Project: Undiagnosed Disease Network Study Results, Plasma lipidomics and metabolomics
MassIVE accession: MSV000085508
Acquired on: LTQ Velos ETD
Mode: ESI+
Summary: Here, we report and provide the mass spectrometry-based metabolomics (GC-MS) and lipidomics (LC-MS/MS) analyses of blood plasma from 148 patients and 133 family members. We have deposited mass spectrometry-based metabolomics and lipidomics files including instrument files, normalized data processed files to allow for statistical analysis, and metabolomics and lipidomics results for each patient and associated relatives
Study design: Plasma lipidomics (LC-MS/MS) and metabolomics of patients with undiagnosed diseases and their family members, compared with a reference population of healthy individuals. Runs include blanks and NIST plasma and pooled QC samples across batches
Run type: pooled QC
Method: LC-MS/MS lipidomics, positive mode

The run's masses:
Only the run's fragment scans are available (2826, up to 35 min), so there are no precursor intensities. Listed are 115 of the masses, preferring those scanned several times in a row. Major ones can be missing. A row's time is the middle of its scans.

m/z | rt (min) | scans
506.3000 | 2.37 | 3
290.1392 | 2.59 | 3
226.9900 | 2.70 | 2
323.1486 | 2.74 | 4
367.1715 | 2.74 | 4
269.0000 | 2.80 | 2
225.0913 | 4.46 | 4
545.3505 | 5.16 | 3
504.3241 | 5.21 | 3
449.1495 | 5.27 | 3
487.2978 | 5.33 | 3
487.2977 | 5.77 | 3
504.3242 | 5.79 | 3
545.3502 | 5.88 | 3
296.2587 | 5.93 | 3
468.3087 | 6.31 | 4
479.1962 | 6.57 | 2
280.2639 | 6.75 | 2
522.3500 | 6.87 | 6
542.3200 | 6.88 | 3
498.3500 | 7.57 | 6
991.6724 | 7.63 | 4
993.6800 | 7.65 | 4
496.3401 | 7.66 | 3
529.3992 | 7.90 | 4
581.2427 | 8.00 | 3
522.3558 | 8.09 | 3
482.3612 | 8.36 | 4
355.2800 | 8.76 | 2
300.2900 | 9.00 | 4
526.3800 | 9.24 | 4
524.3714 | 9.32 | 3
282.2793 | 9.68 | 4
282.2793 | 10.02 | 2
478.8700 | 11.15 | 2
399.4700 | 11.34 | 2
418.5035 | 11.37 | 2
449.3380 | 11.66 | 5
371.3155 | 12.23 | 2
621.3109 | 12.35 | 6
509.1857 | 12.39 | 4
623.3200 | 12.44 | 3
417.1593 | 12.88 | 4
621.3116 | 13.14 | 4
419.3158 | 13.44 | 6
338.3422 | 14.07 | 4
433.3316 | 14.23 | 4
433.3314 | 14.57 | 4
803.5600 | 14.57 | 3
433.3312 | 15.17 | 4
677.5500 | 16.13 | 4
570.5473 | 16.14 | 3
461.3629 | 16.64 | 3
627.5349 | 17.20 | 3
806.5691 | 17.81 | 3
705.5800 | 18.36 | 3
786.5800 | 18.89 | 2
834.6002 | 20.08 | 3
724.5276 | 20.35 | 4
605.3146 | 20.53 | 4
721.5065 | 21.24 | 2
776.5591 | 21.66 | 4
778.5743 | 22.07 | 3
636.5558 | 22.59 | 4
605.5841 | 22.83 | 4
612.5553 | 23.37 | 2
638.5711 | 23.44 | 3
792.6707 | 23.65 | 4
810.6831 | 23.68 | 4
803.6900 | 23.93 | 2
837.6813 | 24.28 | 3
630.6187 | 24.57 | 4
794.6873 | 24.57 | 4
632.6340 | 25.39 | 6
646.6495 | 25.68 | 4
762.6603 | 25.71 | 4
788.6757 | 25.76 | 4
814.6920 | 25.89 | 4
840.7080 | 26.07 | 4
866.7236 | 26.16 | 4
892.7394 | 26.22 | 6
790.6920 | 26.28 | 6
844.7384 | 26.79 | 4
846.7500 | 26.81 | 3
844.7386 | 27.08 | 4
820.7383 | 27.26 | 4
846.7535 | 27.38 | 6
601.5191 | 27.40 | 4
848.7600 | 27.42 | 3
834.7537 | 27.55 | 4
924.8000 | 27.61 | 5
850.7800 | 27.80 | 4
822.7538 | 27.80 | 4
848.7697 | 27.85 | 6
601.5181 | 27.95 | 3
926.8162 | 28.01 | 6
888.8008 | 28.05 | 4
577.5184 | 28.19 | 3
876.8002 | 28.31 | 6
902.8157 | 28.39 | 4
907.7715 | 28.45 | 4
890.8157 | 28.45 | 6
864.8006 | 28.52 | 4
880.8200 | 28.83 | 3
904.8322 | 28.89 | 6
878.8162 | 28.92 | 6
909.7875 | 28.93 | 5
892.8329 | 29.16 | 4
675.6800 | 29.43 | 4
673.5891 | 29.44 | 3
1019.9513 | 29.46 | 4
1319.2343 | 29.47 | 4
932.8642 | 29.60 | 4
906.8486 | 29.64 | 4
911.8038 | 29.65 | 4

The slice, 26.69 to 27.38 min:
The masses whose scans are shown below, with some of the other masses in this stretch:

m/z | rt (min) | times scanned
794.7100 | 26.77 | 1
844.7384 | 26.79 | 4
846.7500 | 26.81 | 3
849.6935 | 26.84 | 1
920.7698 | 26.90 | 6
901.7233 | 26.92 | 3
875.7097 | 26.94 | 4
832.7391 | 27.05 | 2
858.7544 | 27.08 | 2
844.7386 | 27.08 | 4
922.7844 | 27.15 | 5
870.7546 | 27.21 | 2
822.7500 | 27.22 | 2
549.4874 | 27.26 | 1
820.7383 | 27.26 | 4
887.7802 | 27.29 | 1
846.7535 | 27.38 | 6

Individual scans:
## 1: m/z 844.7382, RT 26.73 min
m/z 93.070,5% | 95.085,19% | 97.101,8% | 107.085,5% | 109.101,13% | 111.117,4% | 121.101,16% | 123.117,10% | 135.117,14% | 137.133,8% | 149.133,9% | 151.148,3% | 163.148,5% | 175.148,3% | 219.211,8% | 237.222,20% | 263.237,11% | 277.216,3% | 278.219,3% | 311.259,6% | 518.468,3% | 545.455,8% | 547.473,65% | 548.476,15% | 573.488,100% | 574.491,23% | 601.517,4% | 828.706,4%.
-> triacylglycerol; TG 50:4; C53H94O6; [M+NH4]+. Sum composition; the individual chains are not resolved.
Peak assignments:
  828.706 = C52H94NO6+ (CH4 lost)
  601.517 = C39H69O4+
  573.488 = C37H65O4+
  547.473 = C35H63O4+
  545.455 = C35H61O4+
  311.259 = C19H35O3+
  263.237 = C18H31O+
  237.222 = C16H29O+
  219.211 = C16H27+
  163.148 = C12H19+
  149.133 = C11H17+
  137.133 = C10H17+
  135.117 = C10H15+
  123.117 = C9H15+
  121.101 = C9H13+
  111.117 = C8H15+
  109.101 = C8H13+
  107.085 = C8H11+
  97.101 = C7H13+
  95.085 = C7H11+
  93.070 = C7H9+

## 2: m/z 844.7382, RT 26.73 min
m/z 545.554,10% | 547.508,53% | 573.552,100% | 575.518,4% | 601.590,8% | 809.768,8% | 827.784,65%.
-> Best ion formula, uncertain: C53H98NO6+. This scan alone may not settle the call.

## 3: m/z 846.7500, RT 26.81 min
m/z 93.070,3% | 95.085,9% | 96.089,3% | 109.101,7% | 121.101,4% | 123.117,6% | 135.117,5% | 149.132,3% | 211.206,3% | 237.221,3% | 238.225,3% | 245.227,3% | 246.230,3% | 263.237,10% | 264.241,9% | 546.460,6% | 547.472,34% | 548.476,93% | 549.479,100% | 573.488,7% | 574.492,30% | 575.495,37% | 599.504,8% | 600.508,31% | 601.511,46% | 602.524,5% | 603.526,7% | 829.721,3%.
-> Best ion formula, uncertain: C53H98NO6+. What was isolated is the M+2 isotope of that ion.

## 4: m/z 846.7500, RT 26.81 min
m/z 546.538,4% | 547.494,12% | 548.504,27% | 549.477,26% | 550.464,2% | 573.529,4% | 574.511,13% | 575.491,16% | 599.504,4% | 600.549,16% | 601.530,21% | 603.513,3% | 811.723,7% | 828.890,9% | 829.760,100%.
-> Best ion formula, uncertain: C53H98NO6+. What was isolated is the M+2 isotope of that ion. Confidence 0.66.

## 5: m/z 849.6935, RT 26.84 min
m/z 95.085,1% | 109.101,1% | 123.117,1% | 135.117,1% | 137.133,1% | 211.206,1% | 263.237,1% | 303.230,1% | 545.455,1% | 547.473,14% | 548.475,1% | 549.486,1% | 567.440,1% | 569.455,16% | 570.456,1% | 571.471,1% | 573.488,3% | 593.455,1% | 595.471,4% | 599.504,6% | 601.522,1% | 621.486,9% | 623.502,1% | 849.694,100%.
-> Elutes with scan 1, and the two masses fit one molecule, C53H94O6, as [M+NH4]+ there and [M+Na]+ here. The ion is then C53H94NaO6+.
Peak assignments:
  849.694 = precursor
  621.486 = C39H66NaO4+
  599.504 = C39H67O4+
  593.455 = C37H62NaO4+
  573.488 = C37H65O4+
  547.473 = C35H63O4+
  303.230 = C18H32NaO2+
  263.237 = C18H31O+
  211.206 = C14H27O+
  123.117 = C9H15+
  109.101 = C8H13+
  95.085 = C7H11+

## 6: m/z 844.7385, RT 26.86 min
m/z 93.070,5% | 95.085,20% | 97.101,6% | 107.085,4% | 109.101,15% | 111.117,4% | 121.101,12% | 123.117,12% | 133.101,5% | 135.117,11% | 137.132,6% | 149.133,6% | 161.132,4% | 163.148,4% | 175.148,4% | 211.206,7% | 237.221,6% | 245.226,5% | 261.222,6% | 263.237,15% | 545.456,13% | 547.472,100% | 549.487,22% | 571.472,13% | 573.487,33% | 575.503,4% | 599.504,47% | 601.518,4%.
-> [M+NH4]+ of TG 50:4, C53H94O6 (rule-based lipid annotation). Only the total of carbons and double bonds is known.
Peak assignments:
  601.518 = C39H69O4+
  599.504 = C39H67O4+
  573.487 = C37H65O4+
  571.472 = C37H63O4+
  549.487 = C35H65O4+
  547.472 = C35H63O4+
  545.456 = C35H61O4+
  263.237 = C18H31O+
  261.222 = C18H29O+
  245.226 = C18H29+
  237.221 = C16H29O+
  211.206 = C14H27O+
  175.148 = C13H19+
  163.148 = C12H19+
  149.133 = C11H17+
  137.132 = C10H17+
  135.117 = C10H15+
  133.101 = C10H13+
  123.117 = C9H15+
  121.101 = C9H13+
  111.117 = C8H15+
  109.101 = C8H13+
  107.085 = C8H11+
  97.101 = C7H13+
  95.085 = C7H11+
  93.070 = C7H9+

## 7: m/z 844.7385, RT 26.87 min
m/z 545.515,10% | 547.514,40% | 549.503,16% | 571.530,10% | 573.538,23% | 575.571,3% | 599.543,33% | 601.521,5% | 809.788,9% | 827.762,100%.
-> Best ion formula, uncertain: C53H98NO6+. Much of the strong signal is not assigned to this ion.

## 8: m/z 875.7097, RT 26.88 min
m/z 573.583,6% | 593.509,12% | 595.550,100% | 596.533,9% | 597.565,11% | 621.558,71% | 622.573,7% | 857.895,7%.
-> Ion formula C55H96NaO6+; adduct and structure open. This scan alone may not settle the call.

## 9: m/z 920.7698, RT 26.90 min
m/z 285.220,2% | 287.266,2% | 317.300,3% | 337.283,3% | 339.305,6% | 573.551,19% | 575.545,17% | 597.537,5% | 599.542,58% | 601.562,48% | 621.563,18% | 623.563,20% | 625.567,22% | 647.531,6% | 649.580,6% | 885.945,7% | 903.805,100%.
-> Best ion formula, uncertain: C59H102NO6+. Confidence 0.80. Likely class: Glycerolipids.
Peak assignments:
  621.563 = C43H73O2+
  599.542 = C40H71O3+
  597.537 = C44H69+
  575.545 = C41H69N+•
  339.305 = C25H39+

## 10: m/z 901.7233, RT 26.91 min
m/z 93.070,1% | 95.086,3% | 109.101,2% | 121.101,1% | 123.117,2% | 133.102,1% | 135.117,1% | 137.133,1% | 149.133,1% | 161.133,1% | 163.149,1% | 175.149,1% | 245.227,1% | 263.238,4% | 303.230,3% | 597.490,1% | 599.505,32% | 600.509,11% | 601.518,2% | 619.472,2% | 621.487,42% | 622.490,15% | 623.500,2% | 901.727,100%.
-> Best ion formula, uncertain: C57H98NaO6+.
Peak assignments:
  901.727 = precursor
  623.500 = C39H68NaO4+
  599.505 = C39H67O4+
  303.230 = C18H32NaO2+
  263.238 = C18H31O+
  123.117 = C9H15+
  109.101 = C8H13+
  95.086 = C7H11+

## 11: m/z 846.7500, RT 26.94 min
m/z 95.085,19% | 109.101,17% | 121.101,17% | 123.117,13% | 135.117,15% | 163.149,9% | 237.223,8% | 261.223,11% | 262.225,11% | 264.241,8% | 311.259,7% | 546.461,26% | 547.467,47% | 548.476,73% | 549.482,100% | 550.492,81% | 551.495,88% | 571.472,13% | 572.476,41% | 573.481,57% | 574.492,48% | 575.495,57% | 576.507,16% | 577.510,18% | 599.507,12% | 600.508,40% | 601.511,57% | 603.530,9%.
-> Ion formula C53H98NO6+; adduct and structure open. What was isolated is the M+2 isotope of that ion.

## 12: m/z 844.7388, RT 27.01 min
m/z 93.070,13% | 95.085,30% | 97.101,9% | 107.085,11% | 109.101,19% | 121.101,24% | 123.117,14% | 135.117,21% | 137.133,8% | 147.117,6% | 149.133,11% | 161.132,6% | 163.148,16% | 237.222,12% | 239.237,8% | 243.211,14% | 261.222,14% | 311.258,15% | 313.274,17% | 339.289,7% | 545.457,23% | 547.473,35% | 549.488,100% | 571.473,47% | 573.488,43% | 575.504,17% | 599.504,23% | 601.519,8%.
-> Level 3: TG 50:4 | C53H94O6 | [M+NH4]+. Only the total of carbons and double bonds is known.
Peak assignments:
  601.519 = C39H69O4+
  599.504 = C39H67O4+
  575.504 = C37H67O4+
  573.488 = C37H65O4+
  571.473 = C37H63O4+
  549.488 = C35H65O4+
  547.473 = C35H63O4+
  545.457 = C35H61O4+
  339.289 = C21H39O3+
  313.274 = C19H37O3+
  311.258 = C19H35O3+
  261.222 = C18H29O+
  243.211 = C18H27+
  239.237 = C16H31O+
  237.222 = C16H29O+
  163.148 = C12H19+
  161.132 = C12H17+
  149.133 = C11H17+
  147.117 = C11H15+
  137.133 = C10H17+
  135.117 = C10H15+
  123.117 = C9H15+
  121.101 = C9H13+
  109.101 = C8H13+
  107.085 = C8H11+
  97.101 = C7H13+
  95.085 = C7H11+
  93.070 = C7H9+

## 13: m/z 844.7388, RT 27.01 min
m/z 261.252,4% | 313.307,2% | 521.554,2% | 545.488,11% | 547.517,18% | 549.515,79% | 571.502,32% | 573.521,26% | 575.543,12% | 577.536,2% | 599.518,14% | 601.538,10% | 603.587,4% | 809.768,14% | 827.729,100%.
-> Best ion formula, uncertain: C53H98NO6+.

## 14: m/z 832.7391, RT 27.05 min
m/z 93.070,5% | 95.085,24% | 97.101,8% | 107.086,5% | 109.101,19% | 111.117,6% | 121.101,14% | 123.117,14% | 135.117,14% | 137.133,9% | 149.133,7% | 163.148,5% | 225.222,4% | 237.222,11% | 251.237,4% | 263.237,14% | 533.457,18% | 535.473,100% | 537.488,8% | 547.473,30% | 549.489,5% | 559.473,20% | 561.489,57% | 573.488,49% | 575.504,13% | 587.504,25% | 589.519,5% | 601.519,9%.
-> triacylglycerol; TG 49:3; C52H94O6; [M+NH4]+.
Peak assignments:
  601.519 = C39H69O4+
  589.519 = C38H69O4+
  587.504 = C38H67O4+
  575.504 = C37H67O4+
  573.488 = C37H65O4+
  561.489 = C36H65O4+
  559.473 = C36H63O4+
  549.489 = C35H65O4+
  547.473 = C35H63O4+
  537.488 = C34H65O4+
  535.473 = C34H63O4+
  533.457 = C34H61O4+
  263.237 = C18H31O+
  251.237 = C17H31O+
  237.222 = C16H29O+
  225.222 = C15H29O+
  163.148 = C12H19+
  149.133 = C11H17+
  137.133 = C10H17+
  135.117 = C10H15+
  123.117 = C9H15+
  121.101 = C9H13+
  111.117 = C8H15+
  109.101 = C8H13+
  107.086 = C8H11+
  97.101 = C7H13+
  95.085 = C7H11+
  93.070 = C7H9+

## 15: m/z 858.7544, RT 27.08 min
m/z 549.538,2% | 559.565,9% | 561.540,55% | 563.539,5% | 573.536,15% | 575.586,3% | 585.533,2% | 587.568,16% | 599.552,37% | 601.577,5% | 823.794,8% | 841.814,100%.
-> Best ion formula, uncertain: C54H100NO6+. This scan alone may not settle the call.

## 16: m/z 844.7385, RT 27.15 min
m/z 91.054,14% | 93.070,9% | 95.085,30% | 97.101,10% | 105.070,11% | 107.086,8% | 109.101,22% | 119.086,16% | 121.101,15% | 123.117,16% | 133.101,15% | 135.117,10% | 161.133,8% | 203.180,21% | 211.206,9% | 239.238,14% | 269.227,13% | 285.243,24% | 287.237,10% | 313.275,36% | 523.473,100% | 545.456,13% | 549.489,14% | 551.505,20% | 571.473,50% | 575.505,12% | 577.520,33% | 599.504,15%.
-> triacylglycerol; TG 50:4; C53H94O6; [M+NH4]+. Sum composition; the individual chains are not resolved.
Peak assignments:
  599.504 = C39H67O4+
  577.520 = C37H69O4+
  575.505 = C37H67O4+
  571.473 = C37H63O4+
  551.505 = C35H67O4+
  549.489 = C35H65O4+
  545.456 = C35H61O4+
  523.473 = C33H63O4+
  313.275 = C19H37O3+
  287.237 = C20H31O+
  285.243 = C17H33O3+
  269.227 = C20H29+
  239.238 = C16H31O+
  211.206 = C14H27O+
  203.180 = C15H23+
  161.133 = C12H17+
  135.117 = C10H15+
  133.101 = C10H13+
  123.117 = C9H15+
  121.101 = C9H13+
  119.086 = C9H11+
  109.101 = C8H13+
  107.086 = C8H11+
  105.070 = C8H9+
  97.101 = C7H13+
  95.085 = C7H11+
  93.070 = C7H9+
  91.054 = C7H7+

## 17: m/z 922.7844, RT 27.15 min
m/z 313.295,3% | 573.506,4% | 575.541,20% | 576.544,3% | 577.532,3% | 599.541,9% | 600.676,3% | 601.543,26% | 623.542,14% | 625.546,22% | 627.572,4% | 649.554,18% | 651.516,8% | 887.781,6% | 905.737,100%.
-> Best ion formula, uncertain: C59H104NO6+.

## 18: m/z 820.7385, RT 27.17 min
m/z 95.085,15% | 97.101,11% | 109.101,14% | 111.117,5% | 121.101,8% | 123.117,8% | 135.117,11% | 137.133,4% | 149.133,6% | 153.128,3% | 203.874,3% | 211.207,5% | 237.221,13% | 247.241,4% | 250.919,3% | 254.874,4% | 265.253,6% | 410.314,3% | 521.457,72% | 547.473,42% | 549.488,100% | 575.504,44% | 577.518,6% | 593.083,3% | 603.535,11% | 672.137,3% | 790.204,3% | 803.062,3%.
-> Lipid: TG 48:2 (C51H94O6, [M+NH4]+).
Peak assignments:
  603.535 = C39H71O4+
  577.518 = C37H69O4+
  575.504 = C37H67O4+
  549.488 = C35H65O4+
  547.473 = C35H63O4+
  521.457 = C33H61O4+
  265.253 = C18H33O+
  237.221 = C16H29O+
  149.133 = C11H17+
  137.133 = C10H17+
  135.117 = C10H15+
  123.117 = C9H15+
  121.101 = C9H13+
  111.117 = C8H15+
  109.101 = C8H13+
  97.101 = C7H13+
  95.085 = C7H11+

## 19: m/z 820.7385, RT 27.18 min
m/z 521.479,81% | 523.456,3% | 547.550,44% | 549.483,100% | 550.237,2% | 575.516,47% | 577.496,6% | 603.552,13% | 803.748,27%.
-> Best ion formula, uncertain: C51H98NO6+. This scan alone may not settle the call.

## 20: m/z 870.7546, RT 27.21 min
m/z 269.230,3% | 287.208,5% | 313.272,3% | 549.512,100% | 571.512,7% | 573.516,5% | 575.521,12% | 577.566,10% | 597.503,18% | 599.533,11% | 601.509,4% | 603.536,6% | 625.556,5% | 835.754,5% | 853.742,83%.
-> Best ion formula, uncertain: C55H100NO6+.

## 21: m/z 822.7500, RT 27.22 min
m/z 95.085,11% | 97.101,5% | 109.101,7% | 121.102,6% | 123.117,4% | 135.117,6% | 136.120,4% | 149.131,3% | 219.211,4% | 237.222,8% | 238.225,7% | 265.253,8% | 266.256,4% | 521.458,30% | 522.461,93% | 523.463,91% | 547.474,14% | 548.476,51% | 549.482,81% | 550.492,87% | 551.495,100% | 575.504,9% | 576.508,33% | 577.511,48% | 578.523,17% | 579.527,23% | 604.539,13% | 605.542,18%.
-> Best ion formula, uncertain: C51H100NO6+. This scan alone may not settle the call.

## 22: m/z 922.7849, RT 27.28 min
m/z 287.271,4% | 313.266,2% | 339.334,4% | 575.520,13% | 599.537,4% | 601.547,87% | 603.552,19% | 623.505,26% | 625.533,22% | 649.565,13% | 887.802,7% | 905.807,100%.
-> Ion formula C59H104NO6+; adduct and structure open.

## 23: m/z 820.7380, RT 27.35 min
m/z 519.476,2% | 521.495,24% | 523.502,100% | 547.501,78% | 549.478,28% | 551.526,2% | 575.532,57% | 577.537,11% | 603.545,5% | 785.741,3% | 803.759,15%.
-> Ion formula C51H98NO6+; adduct and structure open. This scan alone may not settle the call.

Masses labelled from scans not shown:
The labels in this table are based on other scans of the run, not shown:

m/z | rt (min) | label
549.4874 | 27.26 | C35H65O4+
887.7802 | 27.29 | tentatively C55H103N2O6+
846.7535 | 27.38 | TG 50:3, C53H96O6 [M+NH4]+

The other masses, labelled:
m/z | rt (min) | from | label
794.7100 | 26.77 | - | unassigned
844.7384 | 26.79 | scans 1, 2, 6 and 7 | TG 50:4, C53H94O6 [M+NH4]+
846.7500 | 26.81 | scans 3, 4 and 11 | perhaps an isotope peak of C53H98NO6+
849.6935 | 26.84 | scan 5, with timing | probably [M+Na]+ of the molecule that gives 844.7384 (TG 50:4)
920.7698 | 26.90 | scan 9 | tentatively C59H102NO6+
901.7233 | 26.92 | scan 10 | tentatively C57H98NaO6+
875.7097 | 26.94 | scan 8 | probably C55H96NaO6+
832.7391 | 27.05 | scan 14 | TG 49:3, C52H94O6 [M+NH4]+
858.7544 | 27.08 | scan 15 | tentatively C54H100NO6+
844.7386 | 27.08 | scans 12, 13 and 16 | TG 50:4, C53H94O6 [M+NH4]+
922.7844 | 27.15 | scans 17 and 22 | tentatively C59H104NO6+
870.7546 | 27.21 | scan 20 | tentatively C55H100NO6+
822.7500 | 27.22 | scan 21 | tentatively C51H100NO6+
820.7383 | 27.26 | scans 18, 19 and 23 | TG 48:2, C51H94O6 [M+NH4]+

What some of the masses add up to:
- At 26.79 min, 2 masses probably come from one molecule, TG 50:4 (C53H94O6): 844.7384 [M+NH4]+ and 849.6935 [M+Na]+.